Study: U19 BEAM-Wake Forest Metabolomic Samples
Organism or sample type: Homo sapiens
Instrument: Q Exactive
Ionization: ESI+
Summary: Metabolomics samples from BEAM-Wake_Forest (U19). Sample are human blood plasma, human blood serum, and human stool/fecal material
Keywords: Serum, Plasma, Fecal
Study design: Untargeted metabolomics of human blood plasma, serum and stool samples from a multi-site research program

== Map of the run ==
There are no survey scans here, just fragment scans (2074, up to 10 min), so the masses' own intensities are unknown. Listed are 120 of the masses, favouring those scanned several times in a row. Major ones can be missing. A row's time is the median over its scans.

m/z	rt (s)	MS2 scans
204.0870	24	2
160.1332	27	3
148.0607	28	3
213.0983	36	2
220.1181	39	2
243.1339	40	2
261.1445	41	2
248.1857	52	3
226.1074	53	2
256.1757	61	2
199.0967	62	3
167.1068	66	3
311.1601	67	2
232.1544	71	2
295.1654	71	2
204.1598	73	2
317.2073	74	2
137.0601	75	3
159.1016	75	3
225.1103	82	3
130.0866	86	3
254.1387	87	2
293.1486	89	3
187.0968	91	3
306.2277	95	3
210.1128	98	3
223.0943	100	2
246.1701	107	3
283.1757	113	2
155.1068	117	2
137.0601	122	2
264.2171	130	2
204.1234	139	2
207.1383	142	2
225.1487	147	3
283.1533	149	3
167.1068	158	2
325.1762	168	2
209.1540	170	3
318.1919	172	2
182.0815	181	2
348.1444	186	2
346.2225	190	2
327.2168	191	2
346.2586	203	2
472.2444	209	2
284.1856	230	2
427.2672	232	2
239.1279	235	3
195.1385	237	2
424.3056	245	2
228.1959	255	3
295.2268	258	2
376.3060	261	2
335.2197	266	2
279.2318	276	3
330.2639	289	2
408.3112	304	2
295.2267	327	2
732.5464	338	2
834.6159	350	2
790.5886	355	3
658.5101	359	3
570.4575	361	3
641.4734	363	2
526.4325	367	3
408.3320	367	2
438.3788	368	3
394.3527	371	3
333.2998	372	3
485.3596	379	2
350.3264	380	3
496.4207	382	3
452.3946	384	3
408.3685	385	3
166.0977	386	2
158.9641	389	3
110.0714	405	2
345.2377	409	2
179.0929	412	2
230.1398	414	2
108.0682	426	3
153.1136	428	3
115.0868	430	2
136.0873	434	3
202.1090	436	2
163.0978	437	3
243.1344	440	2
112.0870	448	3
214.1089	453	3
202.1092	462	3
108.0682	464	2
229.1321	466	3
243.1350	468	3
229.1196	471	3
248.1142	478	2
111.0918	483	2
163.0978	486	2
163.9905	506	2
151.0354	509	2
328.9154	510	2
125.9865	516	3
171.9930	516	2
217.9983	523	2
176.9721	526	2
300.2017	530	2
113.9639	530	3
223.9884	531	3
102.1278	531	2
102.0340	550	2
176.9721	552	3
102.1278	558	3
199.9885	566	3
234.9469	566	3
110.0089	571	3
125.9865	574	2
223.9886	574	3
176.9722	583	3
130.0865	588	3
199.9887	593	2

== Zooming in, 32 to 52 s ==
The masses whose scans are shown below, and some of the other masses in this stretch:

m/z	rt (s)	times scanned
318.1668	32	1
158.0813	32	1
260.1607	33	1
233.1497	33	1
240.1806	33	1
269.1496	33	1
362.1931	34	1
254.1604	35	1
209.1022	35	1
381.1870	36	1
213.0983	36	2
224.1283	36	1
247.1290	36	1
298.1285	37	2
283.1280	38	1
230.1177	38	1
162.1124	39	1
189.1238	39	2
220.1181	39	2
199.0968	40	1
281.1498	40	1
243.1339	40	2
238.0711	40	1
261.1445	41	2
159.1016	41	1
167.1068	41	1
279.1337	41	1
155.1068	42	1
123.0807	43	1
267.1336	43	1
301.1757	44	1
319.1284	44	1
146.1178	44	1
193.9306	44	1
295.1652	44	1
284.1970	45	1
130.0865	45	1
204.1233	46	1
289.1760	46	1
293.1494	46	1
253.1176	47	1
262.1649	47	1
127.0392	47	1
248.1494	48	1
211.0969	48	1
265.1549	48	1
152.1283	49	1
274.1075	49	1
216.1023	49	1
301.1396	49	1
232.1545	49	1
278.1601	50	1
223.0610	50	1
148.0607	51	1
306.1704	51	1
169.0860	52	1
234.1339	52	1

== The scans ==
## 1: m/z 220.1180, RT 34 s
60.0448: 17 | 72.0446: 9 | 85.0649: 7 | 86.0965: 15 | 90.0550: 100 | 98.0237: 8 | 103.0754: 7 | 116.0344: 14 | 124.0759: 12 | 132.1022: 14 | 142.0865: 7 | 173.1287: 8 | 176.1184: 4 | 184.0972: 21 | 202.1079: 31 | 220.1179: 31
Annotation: pantothenic acid, C9H17NO5, [M+H]+, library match (level 2). SMILES CC(C)(CO)C(O)C(=O)NCCC(=O)O.
Fragment ions:
72.0446 C3H6NO+ (C6H12O4 lost)
85.0649 C5H9O+ (C4H9NO4 lost)
86.0965 C5H12N+ (C4H6O5 lost)
90.0550 C3H8NO2+ (C6H10O3 lost)
98.0237 C4H4NO2+
103.0754 C5H11O2+ from *C(O)C(C)(C)CO
116.0344 C4H6NO3+ from *C(=O)NCCC(=O)O
124.0759 C7H10NO+
142.0865 C7H12NO2+ (C2H6O3 lost)
184.0972 C9H14NO3+ (2 H2O lost)
202.1079 C9H16NO4+ (H2O lost)
220.1179 precursor

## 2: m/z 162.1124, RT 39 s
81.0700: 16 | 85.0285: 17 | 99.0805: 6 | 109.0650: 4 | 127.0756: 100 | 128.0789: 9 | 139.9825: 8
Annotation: C7H16NO3+; most likely C7H12O3 as [M+NH4]+. No structure assigned. Estimated probability 0.96.
Fragment ions:
81.0700 C6H9+
85.0285 C4H5O2+
99.0805 C6H11O+ (CH5NO2 lost)
109.0650 C7H9O+ (2 H2O + NH3 lost)
127.0756 C7H11O2+ (H2O + NH3 lost)

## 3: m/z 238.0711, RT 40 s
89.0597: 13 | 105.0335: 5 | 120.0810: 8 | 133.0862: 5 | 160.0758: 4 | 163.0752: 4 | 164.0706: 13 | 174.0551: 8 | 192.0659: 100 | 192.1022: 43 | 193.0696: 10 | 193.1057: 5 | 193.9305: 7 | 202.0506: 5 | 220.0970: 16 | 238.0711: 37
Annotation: C11H12NO5+; most likely C11H11NO5 as [M+H]+. No structure assigned. Estimated probability 0.94.
Fragment ions:
105.0335 C7H5O+ (C4H7NO4 lost)
120.0810 C8H10N+ (C3H2O5 lost)
160.0758 C10H10NO+ (CH2O4 lost)
163.0752 C10H11O2+ (CHNO3 lost)
164.0706 C9H10NO2+ (C2H2O3 lost)
174.0551 C10H8NO2+ (CH2O2 + H2O lost)
192.0659 C10H10NO3+ (CH2O2 lost)
202.0506 C11H8NO3+ (2 H2O lost)
238.0711 precursor

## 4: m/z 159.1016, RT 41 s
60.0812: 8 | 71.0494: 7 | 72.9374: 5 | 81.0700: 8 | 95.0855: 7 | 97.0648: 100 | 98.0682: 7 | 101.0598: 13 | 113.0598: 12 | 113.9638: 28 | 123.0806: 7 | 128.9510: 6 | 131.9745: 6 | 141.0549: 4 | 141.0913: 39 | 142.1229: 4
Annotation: C8H15O3+; most likely C8H14O3 as [M+H]+. No structure assigned. Estimated probability 0.88.
Fragment ions:
71.0494 C4H7O+ (C4H8O2 lost)
81.0700 C6H9+ (C2H6O3 lost)
95.0855 C7H11+ (CH2O2 + H2O lost)
97.0648 C6H9O+ (C2H6O2 lost)
101.0598 C5H9O2+ (C3H6O lost)
113.0598 C6H9O2+ (C2H6O lost)
123.0806 C8H11O+ (2 H2O lost)
141.0913 C8H13O2+ (H2O lost)

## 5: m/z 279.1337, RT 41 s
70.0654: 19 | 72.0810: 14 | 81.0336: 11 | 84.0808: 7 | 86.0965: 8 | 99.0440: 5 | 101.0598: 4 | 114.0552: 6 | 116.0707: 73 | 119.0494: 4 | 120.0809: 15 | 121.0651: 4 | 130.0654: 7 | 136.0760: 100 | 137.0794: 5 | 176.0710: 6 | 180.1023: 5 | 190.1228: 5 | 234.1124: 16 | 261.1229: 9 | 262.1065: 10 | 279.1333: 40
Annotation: Level 3: C14H18N2O4 | [M+H]+ | tyrosyl-proline or isomer | NC(Cc1ccc(O)cc1)C(=O)N1CCCC1C(=O)O. Compound class: Organic acids and derivatives > Carboxylic acids and derivatives.
Fragment ions:
70.0654 C4H8N+
72.0810 C4H10N+
84.0808 C5H10N+ (C9H9NO4 lost)
86.0965 C5H12N+ (C9H7NO4 lost)
114.0552 C5H8NO2+ (C9H11NO2 lost)
116.0707 C5H10NO2+ (C9H9NO2 lost)
119.0494 C8H7O+ (C6H12N2O3 lost)
120.0809 C8H10N+ (C6H9NO4 lost)
121.0651 C8H9O+ (C6H10N2O3 lost)
130.0654 C9H8N+ (C5H11NO4 lost)
136.0760 C8H10NO+ (C6H9NO3 lost)
176.0710 C10H10NO2+ (C4H9NO2 lost)
234.1124 C13H16NO3+ (CH3NO lost)
279.1333 precursor

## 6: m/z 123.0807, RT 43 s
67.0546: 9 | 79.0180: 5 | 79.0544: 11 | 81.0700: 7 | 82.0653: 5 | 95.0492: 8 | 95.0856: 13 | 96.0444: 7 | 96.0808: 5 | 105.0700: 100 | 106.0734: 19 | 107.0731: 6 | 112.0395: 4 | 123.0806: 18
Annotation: C8H11O+; most likely C8H10O as [M+H]+. No structure assigned. Estimated probability 0.96.
Fragment ions:
67.0546 C5H7+ (C3H4O lost)
79.0180 C5H3O+ (C3H8 lost)
79.0544 C6H7+ (C2H4O lost)
81.0700 C6H9+ (C2H2O lost)
95.0492 C6H7O+ (C2H4 lost)
95.0856 C7H11+ (CO lost)
105.0700 C8H9+ (H2O lost)
123.0806 precursor

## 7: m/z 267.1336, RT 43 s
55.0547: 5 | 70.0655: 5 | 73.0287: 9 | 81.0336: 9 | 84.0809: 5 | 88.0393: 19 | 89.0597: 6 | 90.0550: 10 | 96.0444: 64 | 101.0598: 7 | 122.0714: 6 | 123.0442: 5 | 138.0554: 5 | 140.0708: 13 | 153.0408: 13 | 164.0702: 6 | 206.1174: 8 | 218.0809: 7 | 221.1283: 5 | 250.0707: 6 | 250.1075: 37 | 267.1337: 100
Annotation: The ion is C13H19N2O4+. Estimated probability 0.93.
Fragment ions:
55.0547 C4H7+
70.0655 C4H8N+ (C9H11NO4 lost)
73.0287 C3H5O2+ (C10H14N2O2 lost)
81.0336 C5H5O+ (C8H14N2O3 lost)
84.0809 C5H10N+ (C8H9NO4 lost)
88.0393 C3H6NO2+ (C10H13NO2 lost)
89.0597 C4H9O2+ (C9H10N2O2 lost)
90.0550 C3H8NO2+ (C10H11NO2 lost)
96.0444 C5H6NO+ (C8H13NO3 lost)
101.0598 C5H9O2+ (C8H10N2O2 lost)
123.0442 C7H7O2+ (C6H12N2O2 lost)
138.0554 C7H8NO2+ (C6H11NO2 lost)
140.0708 C7H10NO2+ (C6H9NO2 lost)
164.0702 C9H10NO2+ (C4H9NO2 lost)
206.1174 C12H16NO2+ (CH3NO2 lost)
218.0809 C12H12NO3+
221.1283 C12H17N2O2+ (CH2O2 lost)
250.1075 C13H16NO4+ (NH3 lost)
267.1337 precursor

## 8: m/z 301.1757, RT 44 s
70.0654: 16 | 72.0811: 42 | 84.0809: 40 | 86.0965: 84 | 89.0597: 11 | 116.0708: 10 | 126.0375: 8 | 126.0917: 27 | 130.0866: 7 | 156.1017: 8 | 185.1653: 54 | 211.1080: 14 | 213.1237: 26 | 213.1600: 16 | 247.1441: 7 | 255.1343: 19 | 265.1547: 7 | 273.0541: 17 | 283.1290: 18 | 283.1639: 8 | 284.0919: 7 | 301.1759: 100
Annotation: The ion is C14H25N2O5+. Estimated probability 0.99. Likely class: Carboxylic acids and derivatives.
Fragment ions:
70.0654 C4H8N+
72.0811 C4H10N+
84.0809 C5H10N+
86.0965 C5H12N+
89.0597 C4H9O2+
116.0708 C5H10NO2+ (C9H15NO3 lost)
126.0917 C7H12NO+ (C7H13NO4 lost)
130.0866 C6H12NO2+ (C8H13NO3 lost)
156.1017 C8H14NO2+ (C6H11NO3 lost)
185.1653 C10H21N2O+ (C4H4O4 lost)
211.1080 C10H15N2O3+ (C4H10O2 lost)
213.1237 C10H17N2O3+ (C4H8O2 lost)
213.1600 C11H21N2O2+ (C3H4O3 lost)
247.1441 C14H19N2O2+ (3 H2O lost)
255.1343 C12H19N2O4+ (C2H6O lost)
265.1547 C14H21N2O3+ (2 H2O lost)
301.1759 precursor

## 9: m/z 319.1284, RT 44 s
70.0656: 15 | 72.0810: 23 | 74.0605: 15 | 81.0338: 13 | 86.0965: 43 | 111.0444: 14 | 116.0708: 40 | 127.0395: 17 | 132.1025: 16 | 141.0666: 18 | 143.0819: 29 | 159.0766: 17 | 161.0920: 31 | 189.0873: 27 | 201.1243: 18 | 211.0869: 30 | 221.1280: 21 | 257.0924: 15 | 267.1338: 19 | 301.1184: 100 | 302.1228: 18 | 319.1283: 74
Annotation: Level 4: C16H18N2O5 | [M+H]+.
Fragment ions:
70.0656 C4H8N+
72.0810 C4H10N+
74.0605 C3H8NO+
81.0338 C5H5O+
86.0965 C5H12N+
111.0444 C6H7O2+
116.0708 C5H10NO2+
127.0395 C6H7O3+ (C10H12N2O2 lost)
132.1025 C6H14NO2+ (C10H5NO3 lost)
141.0666 C6H9N2O2+ (C10H10O3 lost)
143.0819 C6H11N2O2+ (C10H8O3 lost)
159.0766 C6H11N2O3+ (C10H8O2 lost)
161.0920 C6H13N2O3+ (C10H6O2 lost)
189.0873 C7H13N2O4+ (C9H6O lost)
211.0869 C13H11N2O+ (C3H8O4 lost)
221.1280 C12H17N2O2+ (C4H2O3 lost)
257.0924 C14H13N2O3+ (C2H6O2 lost)
301.1184 C16H17N2O4+ (H2O lost)
319.1283 precursor

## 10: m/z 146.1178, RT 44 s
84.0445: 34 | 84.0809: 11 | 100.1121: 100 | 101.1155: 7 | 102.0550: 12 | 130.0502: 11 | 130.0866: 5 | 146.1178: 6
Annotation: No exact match. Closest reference: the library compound, CC(O)CNC(C)C(=O)O ([M+H]+ 148.0968), shifted by -1.9793 (+CH2 -O). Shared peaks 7, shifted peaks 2. That gives C7H15NO2 ([M+H]+). Treat the relationship as a lead only.
Fragment ions:
84.0445 C4H6NO+
84.0809 C5H10N+ (C2H6O2 lost)
100.1121 C6H14N+ (CH2O2 lost)
102.0550 C4H8NO2+ (C3H8 lost)
130.0866 C6H12NO2+ (CH4 lost)
146.1178 precursor

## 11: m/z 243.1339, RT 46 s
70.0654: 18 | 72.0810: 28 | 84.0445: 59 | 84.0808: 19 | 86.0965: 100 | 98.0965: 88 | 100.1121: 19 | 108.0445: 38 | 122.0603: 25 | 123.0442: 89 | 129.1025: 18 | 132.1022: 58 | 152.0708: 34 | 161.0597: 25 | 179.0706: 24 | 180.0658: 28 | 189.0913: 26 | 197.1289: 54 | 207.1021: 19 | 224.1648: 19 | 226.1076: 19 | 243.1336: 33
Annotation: The ion is C11H19N2O4+. Estimated probability 1.00.
Fragment ions:
70.0654 C4H8N+ (C7H11NO4 lost)
72.0810 C4H10N+ (C7H9NO4 lost)
84.0445 C4H6NO+ (C7H13NO3 lost)
84.0808 C5H10N+ (C6H9NO4 lost)
86.0965 C5H12N+ (C6H7NO4 lost)
98.0965 C6H12N+ (C5H7NO4 lost)
100.1121 C6H14N+ (C5H5NO4 lost)
108.0445 C6H6NO+ (C5H13NO3 lost)
122.0603 C7H8NO+ (C4H11NO3 lost)
123.0442 C7H7O2+ (C4H12N2O2 lost)
129.1025 C6H13N2O+ (C5H6O3 lost)
132.1022 C6H14NO2+ (C5H5NO2 lost)
152.0708 C8H10NO2+ (C3H9NO2 lost)
161.0597 C10H9O2+
179.0706 C10H11O3+
180.0658 C9H10NO3+
197.1289 C10H17N2O2+ (CH2O2 lost)
226.1076 C11H16NO4+ (NH3 lost)
243.1336 precursor

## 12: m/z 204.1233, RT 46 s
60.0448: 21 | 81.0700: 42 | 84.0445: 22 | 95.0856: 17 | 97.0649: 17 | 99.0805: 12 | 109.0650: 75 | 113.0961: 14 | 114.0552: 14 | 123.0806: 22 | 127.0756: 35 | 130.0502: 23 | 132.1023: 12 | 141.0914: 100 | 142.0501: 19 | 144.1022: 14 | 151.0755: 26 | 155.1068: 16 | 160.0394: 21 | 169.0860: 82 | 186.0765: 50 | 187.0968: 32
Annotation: The ion is C9H18NO4+. Estimated probability 1.00.
Fragment ions:
81.0700 C6H9+ (C3H9NO4 lost)
95.0856 C7H11+ (C2H7NO4 lost)
97.0649 C6H9O+ (C3H9NO3 lost)
99.0805 C6H11O+ (C3H7NO3 lost)
109.0650 C7H9O+
113.0961 C7H13O+ (C2H5NO3 lost)
123.0806 C8H11O+
127.0756 C7H11O2+ (C2H7NO2 lost)
141.0914 C8H13O2+ (CH5NO2 lost)
151.0755 C9H11O2+ (2 H2O + NH3 lost)
169.0860 C9H13O3+ (H2O + NH3 lost)
187.0968 C9H15O4+ (NH3 lost)

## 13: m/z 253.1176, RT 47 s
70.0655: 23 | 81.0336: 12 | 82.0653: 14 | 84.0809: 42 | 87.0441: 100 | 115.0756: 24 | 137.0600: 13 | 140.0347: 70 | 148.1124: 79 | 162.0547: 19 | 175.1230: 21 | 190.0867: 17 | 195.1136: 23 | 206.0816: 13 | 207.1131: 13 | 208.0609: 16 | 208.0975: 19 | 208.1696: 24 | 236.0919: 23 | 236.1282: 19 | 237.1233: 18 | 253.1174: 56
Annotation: Ion formula probably C12H17N2O4+. This scan alone may not settle the call. Estimated probability 0.77.
Fragment ions:
70.0655 C4H8N+ (C8H9NO4 lost)
81.0336 C5H5O+ (C7H12N2O3 lost)
82.0653 C5H8N+ (C7H9NO4 lost)
84.0809 C5H10N+ (C7H7NO4 lost)
87.0441 C4H7O2+ (C8H10N2O2 lost)
115.0756 C6H11O2+ (C6H6N2O2 lost)
137.0600 C8H9O2+ (C4H8N2O2 lost)
140.0347 C6H6NO3+ (C6H11NO lost)
148.1124 C10H14N+ (C2H3NO4 lost)
162.0547 C9H8NO2+ (C3H9NO2 lost)
175.1230 C11H15N2+ (CH2O4 lost)
190.0867 C11H12NO2+ (CH5NO2 lost)
195.1136 C10H15N2O2+ (C2H2O2 lost)
206.0816 C11H12NO3+ (CH5NO lost)
207.1131 C11H15N2O2+ (CH2O2 lost)
208.0609 C10H10NO4+ (C2H7N lost)
208.0975 C11H14NO3+ (CH3NO lost)
236.0919 C12H14NO4+ (NH3 lost)
253.1174 precursor

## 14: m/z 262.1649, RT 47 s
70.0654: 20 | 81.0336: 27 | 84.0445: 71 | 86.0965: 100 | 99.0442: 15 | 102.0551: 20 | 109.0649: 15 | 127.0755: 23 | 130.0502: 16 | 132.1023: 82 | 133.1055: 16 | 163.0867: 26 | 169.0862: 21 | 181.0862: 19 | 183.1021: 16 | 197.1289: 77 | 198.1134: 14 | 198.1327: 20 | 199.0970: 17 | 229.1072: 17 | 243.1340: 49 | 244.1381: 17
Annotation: The ion is C12H24NO5+. This scan alone may not settle the call. Estimated probability 0.95.
Fragment ions:
81.0336 C5H5O+
99.0442 C5H7O2+ (C7H17NO3 lost)
109.0649 C7H9O+
127.0755 C7H11O2+ (C5H13NO3 lost)
169.0862 C9H13O3+
181.0862 C10H13O3+
183.1021 C10H15O3+
198.1134 C10H16NO3+
199.0970 C10H15O4+

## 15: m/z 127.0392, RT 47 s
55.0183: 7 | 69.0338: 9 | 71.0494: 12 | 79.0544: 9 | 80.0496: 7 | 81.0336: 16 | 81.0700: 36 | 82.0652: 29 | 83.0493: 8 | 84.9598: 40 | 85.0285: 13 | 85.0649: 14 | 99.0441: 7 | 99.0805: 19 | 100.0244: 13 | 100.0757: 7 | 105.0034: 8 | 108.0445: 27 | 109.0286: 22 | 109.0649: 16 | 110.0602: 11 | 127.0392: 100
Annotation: Ion formula probably C6H7O3+.

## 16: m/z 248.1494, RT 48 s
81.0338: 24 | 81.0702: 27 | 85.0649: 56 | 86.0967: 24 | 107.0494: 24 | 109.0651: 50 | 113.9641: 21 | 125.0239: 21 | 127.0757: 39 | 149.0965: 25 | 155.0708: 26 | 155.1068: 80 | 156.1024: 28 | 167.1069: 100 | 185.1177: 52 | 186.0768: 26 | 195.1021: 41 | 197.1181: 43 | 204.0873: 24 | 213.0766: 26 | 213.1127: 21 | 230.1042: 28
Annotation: The ion is C11H22NO5+. Estimated probability 1.00.
Fragment ions:
81.0338 C5H5O+
81.0702 C6H9+ (C5H13NO5 lost)
85.0649 C5H9O+ (C6H13NO4 lost)
107.0494 C7H7O+
109.0651 C7H9O+
125.0239 C6H5O3+
127.0757 C7H11O2+ (C4H11NO3 lost)
149.0965 C10H13O+
155.0708 C8H11O3+
155.1068 C9H15O2+ (C2H7NO3 lost)
156.1024 C8H14NO2+ (C3H8O3 lost)
167.1069 C10H15O2+
185.1177 C10H17O3+ (CH5NO2 lost)
186.0768 C8H12NO4+
195.1021 C11H15O3+ (2 H2O + NH3 lost)
204.0873 C8H14NO5+ (C3H8 lost)
213.1127 C11H17O4+ (H2O + NH3 lost)

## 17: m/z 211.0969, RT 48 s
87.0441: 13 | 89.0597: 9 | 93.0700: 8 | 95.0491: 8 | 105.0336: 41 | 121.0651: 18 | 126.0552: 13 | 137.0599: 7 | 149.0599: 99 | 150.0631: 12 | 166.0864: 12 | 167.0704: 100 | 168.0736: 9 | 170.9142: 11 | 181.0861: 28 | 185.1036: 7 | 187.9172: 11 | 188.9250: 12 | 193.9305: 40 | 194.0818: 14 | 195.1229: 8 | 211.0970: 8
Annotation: C11H15O4+; most likely C11H14O4 as [M+H]+. No structure assigned. Estimated probability 0.77.
Fragment ions:
87.0441 C4H7O2+ (C7H8O2 lost)
89.0597 C4H9O2+ (C7H6O2 lost)
93.0700 C7H9+ (C4H6O4 lost)
95.0491 C6H7O+ (C5H8O3 lost)
105.0336 C7H5O+ (C4H10O3 lost)
121.0651 C8H9O+ (C3H6O3 lost)
137.0599 C8H9O2+ (C3H6O2 lost)
149.0599 C9H9O2+ (C2H6O2 lost)
167.0704 C9H11O3+ (C2H4O lost)
181.0861 C10H13O3+ (CH2O lost)
211.0970 precursor

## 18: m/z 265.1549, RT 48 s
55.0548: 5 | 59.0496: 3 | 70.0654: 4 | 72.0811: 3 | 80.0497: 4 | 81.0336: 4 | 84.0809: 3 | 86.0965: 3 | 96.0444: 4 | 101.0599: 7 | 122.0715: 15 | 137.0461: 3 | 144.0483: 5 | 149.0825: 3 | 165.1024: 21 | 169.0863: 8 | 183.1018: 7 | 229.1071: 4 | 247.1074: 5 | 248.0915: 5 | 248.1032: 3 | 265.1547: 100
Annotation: Ion formula probably C14H21N2O3+. This scan alone may not settle the call. Estimated probability 0.80.
Fragment ions:
55.0548 C4H7+
59.0496 C3H7O+
70.0654 C4H8N+ (C10H13NO3 lost)
72.0811 C4H10N+ (C10H11NO3 lost)
80.0497 C5H6N+ (C9H15NO3 lost)
81.0336 C5H5O+ (C9H16N2O2 lost)
84.0809 C5H10N+ (C9H11NO3 lost)
86.0965 C5H12N+ (C9H9NO3 lost)
96.0444 C5H6NO+ (C9H15NO2 lost)
101.0599 C5H9O2+ (C9H12N2O lost)
165.1024 C9H13N2O+ (C5H8O2 lost)
169.0863 C9H13O3+ (C5H8N2 lost)
183.1018 C10H15O3+ (C4H6N2 lost)
265.1547 precursor

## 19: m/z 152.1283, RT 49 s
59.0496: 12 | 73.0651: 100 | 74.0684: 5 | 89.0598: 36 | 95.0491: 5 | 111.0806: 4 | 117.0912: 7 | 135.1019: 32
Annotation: Tentatively 2-(2-Ethoxyethoxy)ethanol, CCOCCOCCO (C6H14O3, [M+NH4]+). Estimated probability 0.70. Likely class: Organooxygen compounds.
Fragment ions:
59.0496 C3H7O+
73.0651 C4H9O+
89.0598 C4H9O2+
117.0912 C6H13O2+ (H2O + NH3 lost)
135.1019 C6H15O3+ (NH3 lost)
Structure candidates for C6H14O3 [M+NH4]+, most likely first:
2-(2-Ethoxyethoxy)ethanol, CCOCCOCCO (70%)
not listed (30%)

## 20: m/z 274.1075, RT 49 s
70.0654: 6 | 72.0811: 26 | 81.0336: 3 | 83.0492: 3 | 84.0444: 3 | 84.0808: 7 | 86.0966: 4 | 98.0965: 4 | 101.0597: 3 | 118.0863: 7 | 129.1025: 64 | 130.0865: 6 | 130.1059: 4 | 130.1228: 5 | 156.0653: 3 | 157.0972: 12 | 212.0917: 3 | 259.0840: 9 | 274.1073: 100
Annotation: By mass alone: 157.0972 C7H13N2O2+, 129.1025 C6H13N2O+, 118.0863 C5H12NO2+, 86.0966 C5H12N+, 84.0808 C5H10N+, 72.0811 C4H10N+, 70.0654 C4H8N+. No formula scored well. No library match.

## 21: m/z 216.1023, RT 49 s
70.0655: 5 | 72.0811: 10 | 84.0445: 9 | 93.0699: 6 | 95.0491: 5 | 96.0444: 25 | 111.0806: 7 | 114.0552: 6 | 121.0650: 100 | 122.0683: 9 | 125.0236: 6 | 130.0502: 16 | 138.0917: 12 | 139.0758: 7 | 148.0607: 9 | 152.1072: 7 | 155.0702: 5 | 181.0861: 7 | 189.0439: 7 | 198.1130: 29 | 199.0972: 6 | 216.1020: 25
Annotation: Ion formula probably C13H14NO2+. Estimated probability 0.62.
Fragment ions:
70.0655 C4H8N+ (C9H6O2 lost)
84.0445 C4H6NO+ (C9H8O lost)
93.0699 C7H9+ (C6H5NO2 lost)
95.0491 C6H7O+ (C7H7NO lost)
96.0444 C5H6NO+ (C8H8O lost)
111.0806 C7H11O+ (C6H3NO lost)
114.0552 C5H8NO2+ (C8H6 lost)
121.0650 C8H9O+ (C5H5NO lost)
139.0758 C8H11O2+ (C5H3N lost)
216.1020 precursor

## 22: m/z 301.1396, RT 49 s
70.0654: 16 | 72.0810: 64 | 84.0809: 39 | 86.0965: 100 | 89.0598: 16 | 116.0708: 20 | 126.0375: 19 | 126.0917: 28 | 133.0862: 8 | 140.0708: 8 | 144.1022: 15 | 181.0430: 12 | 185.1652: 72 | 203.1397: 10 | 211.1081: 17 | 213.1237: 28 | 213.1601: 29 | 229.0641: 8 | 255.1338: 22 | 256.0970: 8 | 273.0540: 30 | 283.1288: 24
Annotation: C13H21N2O6+; most likely C13H20N2O6 as [M+H]+. No structure assigned. Estimated probability 0.93.
Fragment ions:
70.0654 C4H8N+
72.0810 C4H10N+
84.0809 C5H10N+
86.0965 C5H12N+
89.0598 C4H9O2+
116.0708 C5H10NO2+ (C8H11NO4 lost)
126.0917 C7H12NO+ (C6H9NO5 lost)
133.0862 C6H13O3+ (C7H8N2O3 lost)
140.0708 C7H10NO2+ (C6H11NO4 lost)
144.1022 C7H14NO2+ (C6H7NO4 lost)
185.1652 C10H21N2O+ (C3O5 lost)
203.1397 C9H19N2O3+ (C4H2O3 lost)
211.1081 C10H15N2O3+ (C3H6O3 lost)
213.1237 C10H17N2O3+ (C3H4O3 lost)
213.1601 C11H21N2O2+ (C2O4 lost)
255.1338 C12H19N2O4+ (CH2O2 lost)
283.1288 C13H19N2O5+ (H2O lost)

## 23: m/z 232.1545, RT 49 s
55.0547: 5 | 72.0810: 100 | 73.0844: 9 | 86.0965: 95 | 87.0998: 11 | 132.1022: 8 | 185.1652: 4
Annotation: The ion is C11H22NO4+. Estimated probability 1.00. Likely class: Carboxylic acids and derivatives.
Fragment ions:
55.0547 C4H7+ (C7H15NO4 lost)
72.0810 C4H10N+ (C7H12O4 lost)
86.0965 C5H12N+ (C6H10O4 lost)
132.1022 C6H14NO2+ (C5H8O2 lost)

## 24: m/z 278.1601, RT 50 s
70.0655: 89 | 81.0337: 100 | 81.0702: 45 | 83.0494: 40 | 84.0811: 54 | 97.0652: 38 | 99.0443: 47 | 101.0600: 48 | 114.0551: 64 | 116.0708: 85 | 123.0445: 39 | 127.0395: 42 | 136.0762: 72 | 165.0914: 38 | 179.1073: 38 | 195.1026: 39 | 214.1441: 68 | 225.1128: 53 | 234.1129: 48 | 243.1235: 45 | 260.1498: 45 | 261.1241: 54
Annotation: Ion formula probably C12H24NO6+. Estimated probability 0.80.
Fragment ions:
70.0655 C4H8N+
81.0337 C5H5O+
81.0702 C6H9+ (C6H15NO6 lost)
83.0494 C5H7O+ (C7H17NO5 lost)
84.0811 C5H10N+ (C7H14O6 lost)
97.0652 C6H9O+ (C6H15NO5 lost)
99.0443 C5H7O2+ (C7H17NO4 lost)
101.0600 C5H9O2+ (C7H15NO4 lost)
114.0551 C5H8NO2+ (C7H16O4 lost)
116.0708 C5H10NO2+ (C7H14O4 lost)
123.0445 C7H7O2+
127.0395 C6H7O3+
136.0762 C8H10NO+
165.0914 C10H13O2+
179.1073 C11H15O2+
195.1026 C11H15O3+
214.1441 C11H20NO3+ (CH2O2 + H2O lost)
225.1128 C12H17O4+ (2 H2O + NH3 lost)
243.1235 C12H19O5+ (H2O + NH3 lost)
260.1498 C12H22NO5+ (H2O lost)

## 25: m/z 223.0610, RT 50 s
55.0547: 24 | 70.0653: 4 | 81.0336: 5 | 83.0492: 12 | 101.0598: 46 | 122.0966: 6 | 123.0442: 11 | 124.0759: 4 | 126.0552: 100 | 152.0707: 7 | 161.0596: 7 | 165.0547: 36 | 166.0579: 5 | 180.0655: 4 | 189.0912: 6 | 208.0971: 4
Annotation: By mass alone: 123.0442 C7H7O2+, 101.0598 C5H9O2+, 83.0492 C5H7O+, 55.0547 C4H7+. No formula scored well. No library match.

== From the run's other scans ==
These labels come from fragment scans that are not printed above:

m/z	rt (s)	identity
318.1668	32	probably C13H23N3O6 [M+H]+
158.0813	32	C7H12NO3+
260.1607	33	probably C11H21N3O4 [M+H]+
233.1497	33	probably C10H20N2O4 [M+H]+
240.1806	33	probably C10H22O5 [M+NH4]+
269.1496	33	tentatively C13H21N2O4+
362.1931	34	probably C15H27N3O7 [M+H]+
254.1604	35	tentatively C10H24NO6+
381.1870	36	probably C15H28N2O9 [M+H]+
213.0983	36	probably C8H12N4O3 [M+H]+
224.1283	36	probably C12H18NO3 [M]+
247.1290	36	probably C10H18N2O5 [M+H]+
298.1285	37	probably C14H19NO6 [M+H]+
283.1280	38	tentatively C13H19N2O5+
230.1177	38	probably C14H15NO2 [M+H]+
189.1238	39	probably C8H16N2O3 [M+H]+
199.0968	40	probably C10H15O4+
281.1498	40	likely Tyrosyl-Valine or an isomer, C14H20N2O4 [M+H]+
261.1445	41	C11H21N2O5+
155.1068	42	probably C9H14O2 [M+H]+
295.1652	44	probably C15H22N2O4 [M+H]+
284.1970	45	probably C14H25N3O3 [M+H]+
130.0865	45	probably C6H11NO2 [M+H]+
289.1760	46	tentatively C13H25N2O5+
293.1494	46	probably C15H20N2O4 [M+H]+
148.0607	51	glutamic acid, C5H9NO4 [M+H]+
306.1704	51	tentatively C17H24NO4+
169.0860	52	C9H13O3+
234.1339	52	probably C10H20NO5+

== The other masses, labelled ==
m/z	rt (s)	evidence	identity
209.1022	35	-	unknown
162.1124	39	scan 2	probably C7H12O3 [M+NH4]+
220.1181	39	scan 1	putatively pantothenic acid, C9H17NO5 [M+H]+
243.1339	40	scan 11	C11H19N2O4+
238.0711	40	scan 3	probably C11H11NO5 [M+H]+
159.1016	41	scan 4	probably C8H14O3 [M+H]+
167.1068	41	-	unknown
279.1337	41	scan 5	tentatively tyrosyl-proline or an isomer, C14H18N2O4 [M+H]+
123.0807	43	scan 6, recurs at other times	probably C8H10O [M+H]+ (perhaps background, or a peak's tail)
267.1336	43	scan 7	C13H19N2O4+
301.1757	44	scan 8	C14H25N2O5+
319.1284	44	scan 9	probably C16H18N2O5 [M+H]+
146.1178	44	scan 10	probably C7H15NO2 [M+H]+
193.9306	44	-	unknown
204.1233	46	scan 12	C9H18NO4+
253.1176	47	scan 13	tentatively C12H17N2O4+
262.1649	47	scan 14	probably C12H24NO5+
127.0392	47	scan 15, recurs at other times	tentatively C6H7O3+ (perhaps background, or a peak's tail)
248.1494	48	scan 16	C11H22NO5+
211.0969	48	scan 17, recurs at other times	probably C11H14O4 [M+H]+ (perhaps background, or a peak's tail)
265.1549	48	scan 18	tentatively C14H21N2O3+
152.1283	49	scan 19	tentatively 2-(2-Ethoxyethoxy)ethanol, C6H14O3 [M+NH4]+, usually a lab contaminant
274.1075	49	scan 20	unknown
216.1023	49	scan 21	tentatively C13H14NO2+
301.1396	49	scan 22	probably C13H20N2O6 [M+H]+
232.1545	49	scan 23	C11H22NO4+
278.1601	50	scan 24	tentatively C12H24NO6+
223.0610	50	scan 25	unknown